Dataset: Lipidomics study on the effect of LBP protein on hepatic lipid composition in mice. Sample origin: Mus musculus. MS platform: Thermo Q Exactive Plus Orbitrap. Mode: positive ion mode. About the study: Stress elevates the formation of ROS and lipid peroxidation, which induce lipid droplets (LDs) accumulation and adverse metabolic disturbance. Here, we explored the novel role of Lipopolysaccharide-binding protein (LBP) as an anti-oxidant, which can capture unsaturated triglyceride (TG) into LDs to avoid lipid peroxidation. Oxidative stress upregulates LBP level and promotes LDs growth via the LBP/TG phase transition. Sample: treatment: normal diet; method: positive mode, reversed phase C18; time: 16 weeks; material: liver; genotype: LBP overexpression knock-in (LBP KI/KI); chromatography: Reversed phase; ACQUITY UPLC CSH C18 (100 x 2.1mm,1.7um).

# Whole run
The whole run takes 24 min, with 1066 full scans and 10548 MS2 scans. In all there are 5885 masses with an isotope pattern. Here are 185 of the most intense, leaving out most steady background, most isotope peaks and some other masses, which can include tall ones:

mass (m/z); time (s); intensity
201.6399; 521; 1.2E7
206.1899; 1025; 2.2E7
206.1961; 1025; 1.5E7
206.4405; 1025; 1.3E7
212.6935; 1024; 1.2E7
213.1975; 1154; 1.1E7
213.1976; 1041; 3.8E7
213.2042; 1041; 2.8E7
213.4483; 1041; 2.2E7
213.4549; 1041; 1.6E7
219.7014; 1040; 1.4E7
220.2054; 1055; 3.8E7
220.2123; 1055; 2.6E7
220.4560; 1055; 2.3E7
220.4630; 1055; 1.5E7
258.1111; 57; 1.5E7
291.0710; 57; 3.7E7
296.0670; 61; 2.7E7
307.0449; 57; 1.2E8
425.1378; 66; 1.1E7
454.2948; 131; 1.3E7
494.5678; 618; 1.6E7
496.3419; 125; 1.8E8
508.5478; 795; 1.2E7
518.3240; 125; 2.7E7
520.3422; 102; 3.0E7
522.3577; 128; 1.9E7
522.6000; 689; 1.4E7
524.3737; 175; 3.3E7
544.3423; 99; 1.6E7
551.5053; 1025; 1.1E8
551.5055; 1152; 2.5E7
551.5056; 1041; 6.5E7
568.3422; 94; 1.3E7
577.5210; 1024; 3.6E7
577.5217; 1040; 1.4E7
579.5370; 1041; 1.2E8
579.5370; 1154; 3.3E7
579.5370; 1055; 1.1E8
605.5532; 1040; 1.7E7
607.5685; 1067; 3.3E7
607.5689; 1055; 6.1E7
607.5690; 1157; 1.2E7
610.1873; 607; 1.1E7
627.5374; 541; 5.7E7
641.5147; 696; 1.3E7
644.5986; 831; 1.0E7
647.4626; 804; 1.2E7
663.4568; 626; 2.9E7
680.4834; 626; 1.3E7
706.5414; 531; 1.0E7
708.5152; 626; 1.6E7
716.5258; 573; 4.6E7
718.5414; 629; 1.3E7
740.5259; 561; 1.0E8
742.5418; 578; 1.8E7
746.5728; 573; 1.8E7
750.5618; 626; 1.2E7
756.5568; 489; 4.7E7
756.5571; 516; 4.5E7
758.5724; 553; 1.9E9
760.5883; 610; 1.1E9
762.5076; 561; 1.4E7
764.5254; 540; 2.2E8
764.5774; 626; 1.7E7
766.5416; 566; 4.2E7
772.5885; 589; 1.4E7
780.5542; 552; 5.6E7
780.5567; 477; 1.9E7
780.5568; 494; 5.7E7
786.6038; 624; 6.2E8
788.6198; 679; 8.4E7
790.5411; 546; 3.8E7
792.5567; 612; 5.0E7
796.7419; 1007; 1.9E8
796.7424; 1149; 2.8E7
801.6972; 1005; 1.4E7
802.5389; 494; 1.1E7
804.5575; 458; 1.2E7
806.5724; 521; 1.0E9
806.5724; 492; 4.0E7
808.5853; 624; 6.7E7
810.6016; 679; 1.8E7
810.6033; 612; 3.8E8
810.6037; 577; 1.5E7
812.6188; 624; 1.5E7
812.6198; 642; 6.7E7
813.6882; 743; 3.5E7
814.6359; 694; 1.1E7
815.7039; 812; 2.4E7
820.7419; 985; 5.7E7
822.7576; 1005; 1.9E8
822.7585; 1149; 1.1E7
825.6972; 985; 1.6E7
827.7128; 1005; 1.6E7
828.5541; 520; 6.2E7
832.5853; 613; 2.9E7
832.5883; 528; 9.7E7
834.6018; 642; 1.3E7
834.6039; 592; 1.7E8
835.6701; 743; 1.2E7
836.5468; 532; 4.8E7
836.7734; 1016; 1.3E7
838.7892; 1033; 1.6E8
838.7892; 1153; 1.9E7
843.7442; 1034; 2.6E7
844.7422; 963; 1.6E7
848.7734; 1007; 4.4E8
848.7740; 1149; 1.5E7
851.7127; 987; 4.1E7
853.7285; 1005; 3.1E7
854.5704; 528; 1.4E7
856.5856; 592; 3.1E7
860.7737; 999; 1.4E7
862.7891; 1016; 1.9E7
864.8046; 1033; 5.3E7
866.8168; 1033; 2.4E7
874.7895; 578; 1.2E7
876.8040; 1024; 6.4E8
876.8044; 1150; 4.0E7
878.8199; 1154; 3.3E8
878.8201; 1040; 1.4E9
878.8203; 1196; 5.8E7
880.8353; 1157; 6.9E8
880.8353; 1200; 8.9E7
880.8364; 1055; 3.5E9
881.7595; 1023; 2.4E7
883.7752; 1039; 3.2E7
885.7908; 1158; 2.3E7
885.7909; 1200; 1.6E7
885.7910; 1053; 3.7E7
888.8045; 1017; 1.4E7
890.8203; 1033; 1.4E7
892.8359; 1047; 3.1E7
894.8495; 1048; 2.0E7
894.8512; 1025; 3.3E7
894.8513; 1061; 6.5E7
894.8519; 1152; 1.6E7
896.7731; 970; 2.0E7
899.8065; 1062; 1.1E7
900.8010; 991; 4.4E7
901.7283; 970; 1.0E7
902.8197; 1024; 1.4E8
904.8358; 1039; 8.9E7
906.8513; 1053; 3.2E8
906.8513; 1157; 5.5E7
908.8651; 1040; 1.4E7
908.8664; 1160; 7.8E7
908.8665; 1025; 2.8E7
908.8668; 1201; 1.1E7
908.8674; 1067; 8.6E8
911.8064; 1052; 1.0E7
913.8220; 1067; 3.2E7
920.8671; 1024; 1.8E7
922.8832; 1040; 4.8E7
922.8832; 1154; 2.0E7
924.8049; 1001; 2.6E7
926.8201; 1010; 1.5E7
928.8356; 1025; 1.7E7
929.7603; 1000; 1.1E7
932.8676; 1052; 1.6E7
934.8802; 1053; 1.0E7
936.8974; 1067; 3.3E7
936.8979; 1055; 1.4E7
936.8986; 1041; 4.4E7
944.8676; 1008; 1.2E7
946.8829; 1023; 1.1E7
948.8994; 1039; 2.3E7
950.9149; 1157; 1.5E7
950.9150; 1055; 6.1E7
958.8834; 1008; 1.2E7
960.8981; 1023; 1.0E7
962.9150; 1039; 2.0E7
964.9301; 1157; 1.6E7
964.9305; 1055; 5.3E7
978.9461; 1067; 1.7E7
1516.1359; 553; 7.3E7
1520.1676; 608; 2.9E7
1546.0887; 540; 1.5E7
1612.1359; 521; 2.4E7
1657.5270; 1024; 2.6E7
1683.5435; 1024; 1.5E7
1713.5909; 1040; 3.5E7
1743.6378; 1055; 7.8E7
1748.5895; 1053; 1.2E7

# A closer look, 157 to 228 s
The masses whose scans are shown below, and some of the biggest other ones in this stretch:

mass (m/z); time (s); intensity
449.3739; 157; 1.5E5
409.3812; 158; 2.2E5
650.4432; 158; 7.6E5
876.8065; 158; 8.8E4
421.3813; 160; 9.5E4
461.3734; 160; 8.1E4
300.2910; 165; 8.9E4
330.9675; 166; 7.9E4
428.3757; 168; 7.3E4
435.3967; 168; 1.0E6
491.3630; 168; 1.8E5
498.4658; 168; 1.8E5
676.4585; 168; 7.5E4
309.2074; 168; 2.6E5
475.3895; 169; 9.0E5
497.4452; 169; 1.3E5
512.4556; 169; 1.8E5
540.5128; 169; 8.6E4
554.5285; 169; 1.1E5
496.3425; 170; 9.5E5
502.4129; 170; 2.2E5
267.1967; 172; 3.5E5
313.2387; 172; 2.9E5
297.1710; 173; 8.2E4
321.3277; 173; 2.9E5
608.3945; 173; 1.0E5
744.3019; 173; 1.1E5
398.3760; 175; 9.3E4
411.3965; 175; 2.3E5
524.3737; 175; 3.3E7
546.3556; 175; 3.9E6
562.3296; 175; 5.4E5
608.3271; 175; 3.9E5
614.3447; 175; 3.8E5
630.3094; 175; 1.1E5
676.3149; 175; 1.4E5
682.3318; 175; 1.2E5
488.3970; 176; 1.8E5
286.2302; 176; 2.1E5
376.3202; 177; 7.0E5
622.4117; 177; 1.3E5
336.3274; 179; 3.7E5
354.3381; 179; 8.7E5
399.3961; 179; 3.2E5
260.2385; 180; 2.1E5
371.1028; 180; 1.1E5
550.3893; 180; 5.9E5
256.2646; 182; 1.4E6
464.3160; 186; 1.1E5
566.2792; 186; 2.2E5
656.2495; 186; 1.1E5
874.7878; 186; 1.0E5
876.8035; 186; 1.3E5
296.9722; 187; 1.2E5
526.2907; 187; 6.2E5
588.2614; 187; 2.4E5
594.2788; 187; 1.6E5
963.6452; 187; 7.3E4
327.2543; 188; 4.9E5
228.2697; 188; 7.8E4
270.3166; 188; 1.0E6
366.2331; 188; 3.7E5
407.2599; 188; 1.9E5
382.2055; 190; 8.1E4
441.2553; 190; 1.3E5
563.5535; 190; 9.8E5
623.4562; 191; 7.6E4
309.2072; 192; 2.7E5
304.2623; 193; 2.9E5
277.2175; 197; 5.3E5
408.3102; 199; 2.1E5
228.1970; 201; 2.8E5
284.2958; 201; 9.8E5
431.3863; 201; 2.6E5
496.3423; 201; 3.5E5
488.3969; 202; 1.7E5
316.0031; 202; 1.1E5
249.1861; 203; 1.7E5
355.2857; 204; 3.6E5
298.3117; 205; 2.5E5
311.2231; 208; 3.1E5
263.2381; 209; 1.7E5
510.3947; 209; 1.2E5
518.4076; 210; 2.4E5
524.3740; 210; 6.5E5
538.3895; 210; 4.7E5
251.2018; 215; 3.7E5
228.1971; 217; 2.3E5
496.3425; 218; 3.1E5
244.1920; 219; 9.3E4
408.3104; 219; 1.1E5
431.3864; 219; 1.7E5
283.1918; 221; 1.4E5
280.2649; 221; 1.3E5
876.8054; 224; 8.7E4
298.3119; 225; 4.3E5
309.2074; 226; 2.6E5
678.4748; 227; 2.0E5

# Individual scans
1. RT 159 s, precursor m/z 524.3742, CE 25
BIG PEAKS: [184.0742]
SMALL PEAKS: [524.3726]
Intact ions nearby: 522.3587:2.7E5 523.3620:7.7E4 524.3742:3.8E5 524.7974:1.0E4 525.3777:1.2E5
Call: Ion formula C26H55NO7P+; adduct and structure open.
Annotated peaks:
  184.0742 = C5H15NO4P+
  524.3726 = precursor

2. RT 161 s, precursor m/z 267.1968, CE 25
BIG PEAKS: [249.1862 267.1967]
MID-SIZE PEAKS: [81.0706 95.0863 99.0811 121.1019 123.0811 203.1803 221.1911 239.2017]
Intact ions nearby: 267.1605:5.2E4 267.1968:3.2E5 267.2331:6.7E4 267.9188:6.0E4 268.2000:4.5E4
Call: Ion formula C16H27O3+; adduct and structure open.
Annotated peaks:
  81.0706 = C6H9+
  95.0863 = C7H11+
  99.0811 = C6H11O+
  121.1019 = C9H13+
  123.0811 = C8H11O+
  203.1803 = C15H23+ loss of CH2O2 + H2O
  221.1911 = C15H25O+ loss of CH2O2
  239.2017 = C15H27O2+ loss of CO
  249.1862 = C16H25O2+ loss of H2O
  267.1967 = precursor

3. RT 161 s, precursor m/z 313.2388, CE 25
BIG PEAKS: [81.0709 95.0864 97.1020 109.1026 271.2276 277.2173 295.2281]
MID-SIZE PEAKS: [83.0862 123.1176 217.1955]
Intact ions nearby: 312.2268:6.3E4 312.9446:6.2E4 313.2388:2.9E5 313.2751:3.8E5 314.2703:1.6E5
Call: Ion formula C18H33O4+; adduct and structure open.
Annotated peaks:
  81.0709 = C6H9+
  83.0862 = C6H11+
  95.0864 = C7H11+
  97.1020 = C7H13+
  109.1026 = C8H13+
  123.1176 = C9H15+
  295.2281 = C18H31O3+ loss of H2O

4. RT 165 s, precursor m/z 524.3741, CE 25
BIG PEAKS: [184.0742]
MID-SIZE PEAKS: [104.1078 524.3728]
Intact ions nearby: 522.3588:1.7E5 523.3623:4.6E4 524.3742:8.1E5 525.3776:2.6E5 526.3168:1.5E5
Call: Ion formula C26H55NO7P+; adduct and structure open. Class: Glycerophospholipids.
Annotated peaks:
  104.1078 = C5H14NO+
  184.0742 = C5H15NO4P+
  524.3728 = precursor

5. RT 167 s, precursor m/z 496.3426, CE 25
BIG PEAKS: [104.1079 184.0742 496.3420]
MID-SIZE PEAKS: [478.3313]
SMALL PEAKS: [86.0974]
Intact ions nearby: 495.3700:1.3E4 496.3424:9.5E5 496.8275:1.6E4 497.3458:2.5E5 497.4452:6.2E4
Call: LPC 16:0, C24H50NO7P, [M+H]+; lysophosphatidylcholine by its class-specific fragments. Branching and the place of the chain on the backbone are not determined.
Annotated peaks:
  86.0974 = C5H12N+
  104.1079 = C5H14NO+
  184.0742 = C5H15NO4P+
  478.3313 = C24H49NO6P+ loss of H2O
  496.3420 = precursor

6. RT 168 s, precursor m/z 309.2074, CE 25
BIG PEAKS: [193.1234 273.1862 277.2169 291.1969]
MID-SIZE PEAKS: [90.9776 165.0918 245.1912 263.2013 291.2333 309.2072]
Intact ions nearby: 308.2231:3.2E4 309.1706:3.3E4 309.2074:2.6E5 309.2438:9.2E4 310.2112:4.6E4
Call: Ion formula C18H29O4+; adduct and structure open.
Annotated peaks:
  165.0918 = C10H13O2+
  193.1234 = C12H17O2+
  245.1912 = C17H25O+ loss of CH2O2 + H2O
  273.1862 = C18H25O2+ loss of 2 H2O
  291.1969 = C18H27O3+ loss of H2O
  309.2072 = precursor

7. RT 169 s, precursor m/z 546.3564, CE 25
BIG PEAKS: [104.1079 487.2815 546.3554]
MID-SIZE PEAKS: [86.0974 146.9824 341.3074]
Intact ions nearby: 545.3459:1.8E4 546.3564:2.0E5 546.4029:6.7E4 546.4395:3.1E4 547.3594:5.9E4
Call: Appears at about the same time as scan 1, and the two masses fit one molecule, C26H54NO7P, as [M+H]+ there and [M+Na]+ here. [M+Na]+ of LPC 18:0, C26H54NO7P; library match, given at the level the spectrum supports. (lysophosphatidylcholine).
Annotated peaks:
  86.0974 = C5H12N+
  104.1079 = C5H14NO+
  146.9824 = C2H5NaO4P+
  341.3074 = C21H41O3+
  546.3554 = precursor

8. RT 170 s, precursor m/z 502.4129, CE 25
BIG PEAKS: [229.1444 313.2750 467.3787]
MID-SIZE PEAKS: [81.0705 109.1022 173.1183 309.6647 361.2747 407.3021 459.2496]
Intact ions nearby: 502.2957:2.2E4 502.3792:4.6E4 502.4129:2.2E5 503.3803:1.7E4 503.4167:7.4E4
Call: Ion formula probably C28H56NO6+.
Annotated peaks:
  81.0705 = C6H9+
  109.1022 = C8H13+
  173.1183 = C9H17O3+
  229.1444 = C12H21O4+
  467.3787 = C28H51O5+ loss of H2O + NH3

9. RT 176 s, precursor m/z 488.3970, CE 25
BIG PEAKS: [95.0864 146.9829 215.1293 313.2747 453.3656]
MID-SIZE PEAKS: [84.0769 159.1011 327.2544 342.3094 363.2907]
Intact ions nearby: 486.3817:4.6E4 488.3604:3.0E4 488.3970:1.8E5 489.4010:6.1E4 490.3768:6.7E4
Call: Ion formula C27H54NO6+; adduct and structure open. This scan alone may not settle the call.

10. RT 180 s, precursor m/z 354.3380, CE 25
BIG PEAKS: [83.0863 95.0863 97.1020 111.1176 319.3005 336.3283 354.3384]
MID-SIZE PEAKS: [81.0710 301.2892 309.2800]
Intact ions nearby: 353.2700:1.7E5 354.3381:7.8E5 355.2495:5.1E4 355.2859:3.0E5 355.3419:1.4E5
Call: Ion formula C22H44NO2+; adduct and structure open.
Annotated peaks:
  81.0710 = C6H9+
  83.0863 = C6H11+
  95.0863 = C7H11+
  97.1020 = C7H13+
  111.1176 = C8H15+
  336.3283 = C22H42NO+ loss of H2O
  354.3384 = precursor

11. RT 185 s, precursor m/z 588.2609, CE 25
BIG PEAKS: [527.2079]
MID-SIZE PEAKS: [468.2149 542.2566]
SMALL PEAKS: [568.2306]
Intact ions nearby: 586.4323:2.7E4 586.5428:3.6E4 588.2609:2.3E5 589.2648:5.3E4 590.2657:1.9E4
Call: Not annotated.

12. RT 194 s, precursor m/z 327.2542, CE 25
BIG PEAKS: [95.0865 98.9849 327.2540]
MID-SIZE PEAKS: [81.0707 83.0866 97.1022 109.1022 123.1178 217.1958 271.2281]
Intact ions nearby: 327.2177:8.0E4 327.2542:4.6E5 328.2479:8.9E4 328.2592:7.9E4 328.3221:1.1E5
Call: Ion formula C19H35O4+; adduct and structure open. This scan alone may not settle the call.
Annotated peaks:
  81.0707 = C6H9+
  83.0866 = C6H11+
  95.0865 = C7H11+
  97.1022 = C7H13+
  109.1022 = C8H13+
  123.1178 = C9H15+
  271.2281 = C16H31O3+ loss of C3H4O
  327.2540 = precursor

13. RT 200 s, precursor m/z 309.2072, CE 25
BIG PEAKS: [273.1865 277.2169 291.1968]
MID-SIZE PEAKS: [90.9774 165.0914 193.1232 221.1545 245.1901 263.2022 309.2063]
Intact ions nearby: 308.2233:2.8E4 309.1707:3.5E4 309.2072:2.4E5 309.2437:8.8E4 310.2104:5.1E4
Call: Ion formula C18H29O4+; adduct and structure open.
Annotated peaks:
  165.0914 = C10H13O2+
  193.1232 = C12H17O2+
  221.1545 = C14H21O2+ loss of C4H8O2
  263.2022 = C17H27O2+ loss of CH2O2
  273.1865 = C18H25O2+ loss of 2 H2O
  291.1968 = C18H27O3+ loss of H2O
  309.2063 = precursor

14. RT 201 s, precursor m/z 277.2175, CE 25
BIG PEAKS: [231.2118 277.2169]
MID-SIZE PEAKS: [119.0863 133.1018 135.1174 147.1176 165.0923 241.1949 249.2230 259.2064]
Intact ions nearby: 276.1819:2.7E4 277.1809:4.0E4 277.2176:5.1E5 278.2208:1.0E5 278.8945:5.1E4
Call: Ion formula C18H29O2+; adduct and structure open.
Annotated peaks:
  119.0863 = C9H11+
  133.1018 = C10H13+
  135.1174 = C10H15+
  147.1176 = C11H15+
  165.0923 = C10H13O2+
  231.2118 = C17H27+ loss of CH2O2
  249.2230 = C17H29O+ loss of CO
  277.2169 = precursor

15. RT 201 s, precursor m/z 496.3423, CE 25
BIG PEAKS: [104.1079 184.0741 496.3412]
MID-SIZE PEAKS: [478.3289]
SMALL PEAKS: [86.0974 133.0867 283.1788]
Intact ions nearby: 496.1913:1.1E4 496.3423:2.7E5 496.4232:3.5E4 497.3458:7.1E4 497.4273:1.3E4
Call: lysophosphatidylcholine; LPC 16:0; C24H50NO7P; [M+H]+.
Annotated peaks:
  86.0974 = C5H12N+
  104.1079 = C5H14NO+
  184.0741 = C5H15NO4P+
  496.3412 = precursor

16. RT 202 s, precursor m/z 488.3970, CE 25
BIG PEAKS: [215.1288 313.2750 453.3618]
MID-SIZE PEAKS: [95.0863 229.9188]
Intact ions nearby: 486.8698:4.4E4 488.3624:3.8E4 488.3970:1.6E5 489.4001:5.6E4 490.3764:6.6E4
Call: Likely formula C27H50O6 ([M+NH4]+, ion C27H54NO6+). Class: Glycerolipids.
Annotated peaks:
  95.0863 = C7H11+
  215.1288 = C11H19O4+
  453.3618 = C27H49O5+ loss of H2O + NH3

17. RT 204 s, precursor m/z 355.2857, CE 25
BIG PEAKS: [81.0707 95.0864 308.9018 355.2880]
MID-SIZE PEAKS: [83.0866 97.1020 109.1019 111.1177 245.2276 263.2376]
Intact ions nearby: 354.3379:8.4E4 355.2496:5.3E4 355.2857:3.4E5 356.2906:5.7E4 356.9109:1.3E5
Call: Ion formula C21H39O4+; adduct and structure open.
Annotated peaks:
  81.0707 = C6H9+
  83.0866 = C6H11+
  95.0864 = C7H11+
  97.1020 = C7H13+
  109.1019 = C8H13+
  111.1177 = C8H15+
  245.2276 = C18H29+
  355.2880 = precursor

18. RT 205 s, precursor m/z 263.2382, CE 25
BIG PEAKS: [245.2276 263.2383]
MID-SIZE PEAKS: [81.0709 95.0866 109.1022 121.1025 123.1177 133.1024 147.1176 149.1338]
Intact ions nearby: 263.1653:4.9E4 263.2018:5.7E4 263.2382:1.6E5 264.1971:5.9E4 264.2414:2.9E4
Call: Ion formula C18H31O+; adduct and structure open. Class: Fatty Acyls.
Annotated peaks:
  81.0709 = C6H9+
  95.0866 = C7H11+
  109.1022 = C8H13+
  121.1025 = C9H13+
  123.1177 = C9H15+
  133.1024 = C10H13+
  147.1176 = C11H15+
  149.1338 = C11H17+
  245.2276 = C18H29+ loss of H2O
  263.2383 = precursor

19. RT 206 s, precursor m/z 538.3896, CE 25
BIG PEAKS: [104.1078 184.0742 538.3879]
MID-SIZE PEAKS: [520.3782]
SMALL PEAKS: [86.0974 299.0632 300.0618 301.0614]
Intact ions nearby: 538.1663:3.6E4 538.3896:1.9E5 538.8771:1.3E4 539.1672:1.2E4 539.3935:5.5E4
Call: Fragments are those of a lysophosphatidylcholine. Mass fits LPC 19:0, C27H56NO7P, as [M+H]+.
Annotated peaks:
  86.0974 = C5H12N+
  104.1078 = C5H14NO+
  184.0742 = C5H15NO4P+
  538.3879 = precursor

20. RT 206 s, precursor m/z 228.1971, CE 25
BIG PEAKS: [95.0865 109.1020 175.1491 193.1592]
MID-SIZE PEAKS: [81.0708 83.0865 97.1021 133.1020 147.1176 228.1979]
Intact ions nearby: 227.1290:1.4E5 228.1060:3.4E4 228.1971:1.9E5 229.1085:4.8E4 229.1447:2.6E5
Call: Ion formula C13H26NO2+; adduct and structure open.
Annotated peaks:
  81.0708 = C6H9+
  83.0865 = C6H11+
  95.0865 = C7H11+
  97.1021 = C7H13+
  109.1020 = C8H13+
  133.1020 = C10H13+
  147.1176 = C11H15+
  175.1491 = C13H19+ loss of 2 H2O + NH3
  228.1979 = precursor

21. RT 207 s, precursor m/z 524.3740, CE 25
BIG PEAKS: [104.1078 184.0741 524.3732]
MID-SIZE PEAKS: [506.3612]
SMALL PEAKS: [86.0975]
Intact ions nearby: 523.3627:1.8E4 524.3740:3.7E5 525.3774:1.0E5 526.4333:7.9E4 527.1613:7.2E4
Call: Level 3: LPC 18:0 | C26H54NO7P | [M+H]+.
Annotated peaks:
  86.0975 = C5H12N+
  104.1078 = C5H14NO+
  184.0741 = C5H15NO4P+
  524.3732 = precursor

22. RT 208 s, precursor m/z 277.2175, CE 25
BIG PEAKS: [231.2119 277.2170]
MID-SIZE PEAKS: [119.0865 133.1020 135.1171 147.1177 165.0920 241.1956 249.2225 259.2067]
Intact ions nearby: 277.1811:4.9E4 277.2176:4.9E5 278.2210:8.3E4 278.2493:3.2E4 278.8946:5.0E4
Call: Ion formula C18H29O2+; adduct and structure open.
Annotated peaks:
  119.0865 = C9H11+
  133.1020 = C10H13+
  135.1171 = C10H15+
  147.1177 = C11H15+
  165.0920 = C10H13O2+
  231.2119 = C17H27+ loss of CH2O2
  249.2225 = C17H29O+ loss of CO
  277.2170 = precursor

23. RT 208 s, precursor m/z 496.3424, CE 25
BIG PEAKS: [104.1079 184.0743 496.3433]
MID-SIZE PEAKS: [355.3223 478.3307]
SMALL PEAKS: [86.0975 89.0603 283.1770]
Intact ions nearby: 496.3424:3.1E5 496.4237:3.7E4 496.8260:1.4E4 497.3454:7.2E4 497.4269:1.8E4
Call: Ion formula C24H51NO7P+; adduct and structure open. Class: Glycerophospholipids.
Annotated peaks:
  86.0975 = C5H12N+
  104.1079 = C5H14NO+
  184.0743 = C5H15NO4P+
  355.3223 = C22H43O3+
  496.3433 = precursor

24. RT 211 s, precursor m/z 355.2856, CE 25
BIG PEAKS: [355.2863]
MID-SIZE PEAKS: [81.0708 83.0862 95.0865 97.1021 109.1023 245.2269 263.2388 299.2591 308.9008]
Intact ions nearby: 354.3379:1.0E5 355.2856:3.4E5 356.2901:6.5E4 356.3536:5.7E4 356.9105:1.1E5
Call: Ion formula C21H39O4+; adduct and structure open.
Annotated peaks:
  81.0708 = C6H9+
  83.0862 = C6H11+
  95.0865 = C7H11+
  97.1021 = C7H13+
  109.1023 = C8H13+
  263.2388 = C18H31O+ loss of C3H8O3
  355.2863 = precursor

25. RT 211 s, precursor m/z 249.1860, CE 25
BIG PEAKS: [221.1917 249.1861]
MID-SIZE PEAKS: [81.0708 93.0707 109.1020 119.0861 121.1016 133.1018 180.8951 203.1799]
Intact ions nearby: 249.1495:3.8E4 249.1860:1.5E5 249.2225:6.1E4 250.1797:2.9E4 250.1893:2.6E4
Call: Ion formula C16H25O2+; adduct and structure open.
Annotated peaks:
  81.0708 = C6H9+
  93.0707 = C7H9+
  109.1020 = C8H13+
  119.0861 = C9H11+
  121.1016 = C9H13+
  133.1018 = C10H13+
  221.1917 = C15H25O+ loss of CO
  249.1861 = precursor

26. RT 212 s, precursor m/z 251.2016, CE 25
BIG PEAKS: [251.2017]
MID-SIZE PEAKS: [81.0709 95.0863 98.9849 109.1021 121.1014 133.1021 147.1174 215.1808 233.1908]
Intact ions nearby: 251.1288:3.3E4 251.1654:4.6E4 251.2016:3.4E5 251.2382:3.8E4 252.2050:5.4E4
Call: Ion formula C16H27O2+; adduct and structure open.
Annotated peaks:
  81.0709 = C6H9+
  95.0863 = C7H11+
  109.1021 = C8H13+
  121.1014 = C9H13+
  133.1021 = C10H13+
  147.1174 = C11H15+
  215.1808 = C16H23+ loss of 2 H2O
  251.2017 = precursor

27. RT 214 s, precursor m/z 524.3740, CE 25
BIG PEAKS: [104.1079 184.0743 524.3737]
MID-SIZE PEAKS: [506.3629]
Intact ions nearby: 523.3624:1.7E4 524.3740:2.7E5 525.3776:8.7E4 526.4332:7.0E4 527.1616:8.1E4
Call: Lipid: LPC 18:0 (C26H54NO7P, [M+H]+).
Annotated peaks:
  104.1079 = C5H14NO+
  184.0743 = C5H15NO4P+
  506.3629 = C26H53NO6P+ loss of H2O
  524.3737 = precursor

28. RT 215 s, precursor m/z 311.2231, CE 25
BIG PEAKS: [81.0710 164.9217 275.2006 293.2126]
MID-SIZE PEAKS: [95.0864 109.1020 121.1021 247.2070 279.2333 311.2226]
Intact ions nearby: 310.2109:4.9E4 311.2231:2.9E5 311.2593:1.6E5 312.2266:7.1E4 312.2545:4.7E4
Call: Ion formula C18H31O4+; adduct and structure open.
Annotated peaks:
  81.0710 = C6H9+
  95.0864 = C7H11+
  109.1020 = C8H13+
  121.1021 = C9H13+
  247.2070 = C17H27O+ loss of CH2O2 + H2O
  293.2126 = C18H29O3+ loss of H2O
  311.2226 = precursor

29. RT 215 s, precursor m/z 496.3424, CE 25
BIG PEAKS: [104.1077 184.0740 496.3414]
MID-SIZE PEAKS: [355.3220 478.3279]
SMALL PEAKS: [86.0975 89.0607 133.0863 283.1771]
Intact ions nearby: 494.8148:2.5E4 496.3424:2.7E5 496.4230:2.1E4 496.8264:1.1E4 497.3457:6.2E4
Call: Ion formula C24H51NO7P+; adduct and structure open. Class: Glycerophospholipids.
Annotated peaks:
  86.0975 = C5H12N+
  104.1077 = C5H14NO+
  184.0740 = C5H15NO4P+
  496.3414 = precursor

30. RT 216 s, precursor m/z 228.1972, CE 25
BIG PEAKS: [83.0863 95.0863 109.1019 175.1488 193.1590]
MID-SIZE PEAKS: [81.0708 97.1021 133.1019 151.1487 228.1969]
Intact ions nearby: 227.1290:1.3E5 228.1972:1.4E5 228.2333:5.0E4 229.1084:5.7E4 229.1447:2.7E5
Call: Ion formula C13H26NO2+; adduct and structure open. Class: Fatty Acyls.
Annotated peaks:
  81.0708 = C6H9+
  83.0863 = C6H11+
  95.0863 = C7H11+
  97.1021 = C7H13+
  109.1019 = C8H13+
  133.1019 = C10H13+
  151.1487 = C11H19+ loss of C2H7NO2
  175.1488 = C13H19+ loss of 2 H2O + NH3
  228.1969 = precursor

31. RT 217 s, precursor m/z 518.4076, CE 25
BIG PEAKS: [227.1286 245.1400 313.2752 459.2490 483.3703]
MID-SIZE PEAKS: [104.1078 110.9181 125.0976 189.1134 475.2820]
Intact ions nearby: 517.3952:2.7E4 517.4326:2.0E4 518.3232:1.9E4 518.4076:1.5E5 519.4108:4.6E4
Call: Ion formula C28H56NO7+; adduct and structure open.
Annotated peaks:
  125.0976 = C8H13O+
  189.1134 = C9H17O4+
  245.1400 = C12H21O5+
  313.2752 = C19H37O3+
  483.3703 = C28H51O6+ loss of H2O + NH3

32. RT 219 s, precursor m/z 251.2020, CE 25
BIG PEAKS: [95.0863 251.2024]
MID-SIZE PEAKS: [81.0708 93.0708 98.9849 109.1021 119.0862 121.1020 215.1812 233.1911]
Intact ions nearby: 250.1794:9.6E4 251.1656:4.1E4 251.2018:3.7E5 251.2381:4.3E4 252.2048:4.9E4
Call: Ion formula C16H27O2+; adduct and structure open.
Annotated peaks:
  81.0708 = C6H9+
  93.0708 = C7H9+
  95.0863 = C7H11+
  109.1021 = C8H13+
  119.0862 = C9H11+
  121.1020 = C9H13+
  215.1812 = C16H23+ loss of 2 H2O
  233.1911 = C16H25O+ loss of H2O
  251.2024 = precursor

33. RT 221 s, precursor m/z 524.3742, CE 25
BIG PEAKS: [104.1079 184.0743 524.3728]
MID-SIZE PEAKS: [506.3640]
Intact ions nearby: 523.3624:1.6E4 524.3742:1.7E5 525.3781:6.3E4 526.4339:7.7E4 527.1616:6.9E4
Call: Lipid: LPC 18:0 (C26H54NO7P, [M+H]+).
Annotated peaks:
  104.1079 = C5H14NO+
  184.0743 = C5H15NO4P+
  506.3640 = C26H53NO6P+ loss of H2O
  524.3728 = precursor

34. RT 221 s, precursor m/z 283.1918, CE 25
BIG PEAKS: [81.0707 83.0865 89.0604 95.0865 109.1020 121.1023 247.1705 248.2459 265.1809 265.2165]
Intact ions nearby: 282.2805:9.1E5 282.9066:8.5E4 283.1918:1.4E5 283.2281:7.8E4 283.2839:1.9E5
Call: Ion formula C16H27O4+; adduct and structure open.
Annotated peaks:
  81.0707 = C6H9+
  83.0865 = C6H11+
  95.0865 = C7H11+
  109.1020 = C8H13+
  121.1023 = C9H13+
  247.1705 = C16H23O2+ loss of 2 H2O

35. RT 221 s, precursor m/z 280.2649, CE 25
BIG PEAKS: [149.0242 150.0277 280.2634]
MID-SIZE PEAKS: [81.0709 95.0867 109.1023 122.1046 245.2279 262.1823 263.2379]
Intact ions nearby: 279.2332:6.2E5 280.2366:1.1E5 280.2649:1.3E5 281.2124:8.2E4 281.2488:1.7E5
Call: Fragments with one fitting formula: 109.1023 C8H13+, 95.0867 C7H11+, 81.0709 C6H9+. The spectrum may be mixed.

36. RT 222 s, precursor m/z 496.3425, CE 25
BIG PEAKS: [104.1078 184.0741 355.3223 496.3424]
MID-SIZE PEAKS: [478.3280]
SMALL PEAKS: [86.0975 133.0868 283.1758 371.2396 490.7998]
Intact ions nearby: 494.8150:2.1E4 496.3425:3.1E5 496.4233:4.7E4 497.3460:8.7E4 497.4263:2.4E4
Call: Ion formula C24H51NO7P+; adduct and structure open. Class: Glycerophospholipids.
Annotated peaks:
  86.0975 = C5H12N+
  104.1078 = C5H14NO+
  184.0741 = C5H15NO4P+
  355.3223 = C22H43O3+
  496.3424 = precursor

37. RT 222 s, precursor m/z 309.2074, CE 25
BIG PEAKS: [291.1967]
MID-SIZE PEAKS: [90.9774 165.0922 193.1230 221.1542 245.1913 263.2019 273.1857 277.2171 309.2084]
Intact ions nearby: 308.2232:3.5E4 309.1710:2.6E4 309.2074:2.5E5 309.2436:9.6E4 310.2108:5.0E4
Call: Ion formula C18H29O4+; adduct and structure open.
Annotated peaks:
  165.0922 = C10H13O2+
  193.1230 = C12H17O2+
  245.1913 = C17H25O+ loss of CH2O2 + H2O
  263.2019 = C17H27O2+ loss of CH2O2
  291.1967 = C18H27O3+ loss of H2O
  309.2084 = precursor

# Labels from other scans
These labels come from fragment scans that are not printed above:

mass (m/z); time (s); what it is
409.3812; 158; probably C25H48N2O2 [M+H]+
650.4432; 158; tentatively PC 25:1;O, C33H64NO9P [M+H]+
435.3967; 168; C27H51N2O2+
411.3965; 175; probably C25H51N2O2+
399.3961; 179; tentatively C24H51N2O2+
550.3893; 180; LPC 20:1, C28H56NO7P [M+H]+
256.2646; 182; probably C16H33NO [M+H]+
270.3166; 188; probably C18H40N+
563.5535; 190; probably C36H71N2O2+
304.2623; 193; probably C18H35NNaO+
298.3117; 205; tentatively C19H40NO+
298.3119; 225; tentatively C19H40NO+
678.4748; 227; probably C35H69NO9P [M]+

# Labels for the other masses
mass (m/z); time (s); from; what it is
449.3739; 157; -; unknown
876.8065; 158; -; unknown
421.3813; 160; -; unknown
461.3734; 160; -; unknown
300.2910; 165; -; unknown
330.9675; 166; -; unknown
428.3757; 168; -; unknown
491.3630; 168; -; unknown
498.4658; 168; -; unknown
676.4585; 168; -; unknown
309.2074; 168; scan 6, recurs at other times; C18H29O4+ (perhaps background, or a peak's tail)
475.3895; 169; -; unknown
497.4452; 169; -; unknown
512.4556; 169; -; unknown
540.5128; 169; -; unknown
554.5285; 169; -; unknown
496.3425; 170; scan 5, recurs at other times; LPC 16:0, C24H50NO7P [M+H]+ (perhaps background, or a peak's tail)
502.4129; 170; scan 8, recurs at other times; tentatively C28H56NO6+ (perhaps background, or a peak's tail)
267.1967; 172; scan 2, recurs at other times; C16H27O3+ (perhaps background, or a peak's tail)
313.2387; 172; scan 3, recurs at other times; C18H33O4+ (perhaps background, or a peak's tail)
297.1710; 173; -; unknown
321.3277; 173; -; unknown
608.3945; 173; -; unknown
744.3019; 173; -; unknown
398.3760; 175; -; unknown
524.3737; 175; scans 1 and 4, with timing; probably [M+H]+ of the molecule that gives 546.3556 (putatively LPC 18:0)
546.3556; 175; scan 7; putatively LPC 18:0, C26H54NO7P [M+Na]+
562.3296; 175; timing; probably [M+K]+ of the molecule that gives 546.3556 (putatively LPC 18:0)
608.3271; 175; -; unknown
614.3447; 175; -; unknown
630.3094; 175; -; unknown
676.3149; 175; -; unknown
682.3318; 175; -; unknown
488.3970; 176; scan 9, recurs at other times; probably C27H54NO6+ (perhaps background, or a peak's tail)
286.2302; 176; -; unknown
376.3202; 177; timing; probably [M+Na]+ of the molecule that gives 354.3381 (C22H43NO2)
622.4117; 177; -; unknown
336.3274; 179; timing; probably [M+H-H2O]+ of the molecule that gives 354.3381 (C22H43NO2)
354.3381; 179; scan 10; C22H44NO2+, which with 376.3202 and 336.3274 fits [M+H]+ of C22H43NO2
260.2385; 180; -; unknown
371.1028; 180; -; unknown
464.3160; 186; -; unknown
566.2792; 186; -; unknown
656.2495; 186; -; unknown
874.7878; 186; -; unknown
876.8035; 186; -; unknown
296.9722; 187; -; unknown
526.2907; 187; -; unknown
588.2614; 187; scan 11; unknown
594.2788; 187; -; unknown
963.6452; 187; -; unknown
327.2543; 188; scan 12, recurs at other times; probably C19H35O4+ (perhaps background, or a peak's tail)
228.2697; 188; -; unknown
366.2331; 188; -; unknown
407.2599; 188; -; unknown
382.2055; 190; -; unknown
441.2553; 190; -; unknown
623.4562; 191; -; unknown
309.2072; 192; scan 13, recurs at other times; C18H29O4+ (perhaps background, or a peak's tail)
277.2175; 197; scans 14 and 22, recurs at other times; C18H29O2+ (perhaps background, or a peak's tail)
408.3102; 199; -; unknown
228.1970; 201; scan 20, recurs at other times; C13H26NO2+ (perhaps background, or a peak's tail)
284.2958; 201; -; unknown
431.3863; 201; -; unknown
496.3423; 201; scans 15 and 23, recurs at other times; LPC 16:0, C24H50NO7P [M+H]+ (perhaps background, or a peak's tail)
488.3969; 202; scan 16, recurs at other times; probably C27H50O6 [M+NH4]+ (perhaps background, or a peak's tail)
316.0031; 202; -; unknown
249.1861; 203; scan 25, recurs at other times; C16H25O2+ (perhaps background, or a peak's tail)
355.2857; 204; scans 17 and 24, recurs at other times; C21H39O4+ (perhaps background, or a peak's tail)
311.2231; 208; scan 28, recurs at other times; C18H31O4+ (perhaps background, or a peak's tail)
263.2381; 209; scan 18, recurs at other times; C18H31O+ (perhaps background, or a peak's tail)
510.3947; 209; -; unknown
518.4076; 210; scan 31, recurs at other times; C28H56NO7+ (perhaps background, or a peak's tail)
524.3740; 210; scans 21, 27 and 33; LPC 18:0, C26H54NO7P [M+H]+
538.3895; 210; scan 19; LPC 19:0, C27H56NO7P [M+H]+
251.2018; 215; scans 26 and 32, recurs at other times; C16H27O2+ (perhaps background, or a peak's tail)
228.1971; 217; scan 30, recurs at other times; C13H26NO2+ (perhaps background, or a peak's tail)
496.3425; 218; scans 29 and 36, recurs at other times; C24H51NO7P+ (perhaps background, or a peak's tail)
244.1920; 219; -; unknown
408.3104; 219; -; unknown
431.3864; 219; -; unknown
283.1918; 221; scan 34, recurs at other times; C16H27O4+ (perhaps background, or a peak's tail)
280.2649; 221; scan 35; unknown
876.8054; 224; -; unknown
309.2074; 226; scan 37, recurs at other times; C18H29O4+ (perhaps background, or a peak's tail)

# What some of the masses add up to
- At 175 s, 3 masses probably come from one molecule, putatively LPC 18:0 (C26H54NO7P): 546.3556 [M+Na]+, 524.3737 [M+H]+ and 562.3296 [M+K]+.
- At 179 s, 3 masses probably come from one molecule, C22H43NO2: 354.3381 [M+H]+, 376.3202 [M+Na]+ and 336.3274 [M+H-H2O]+.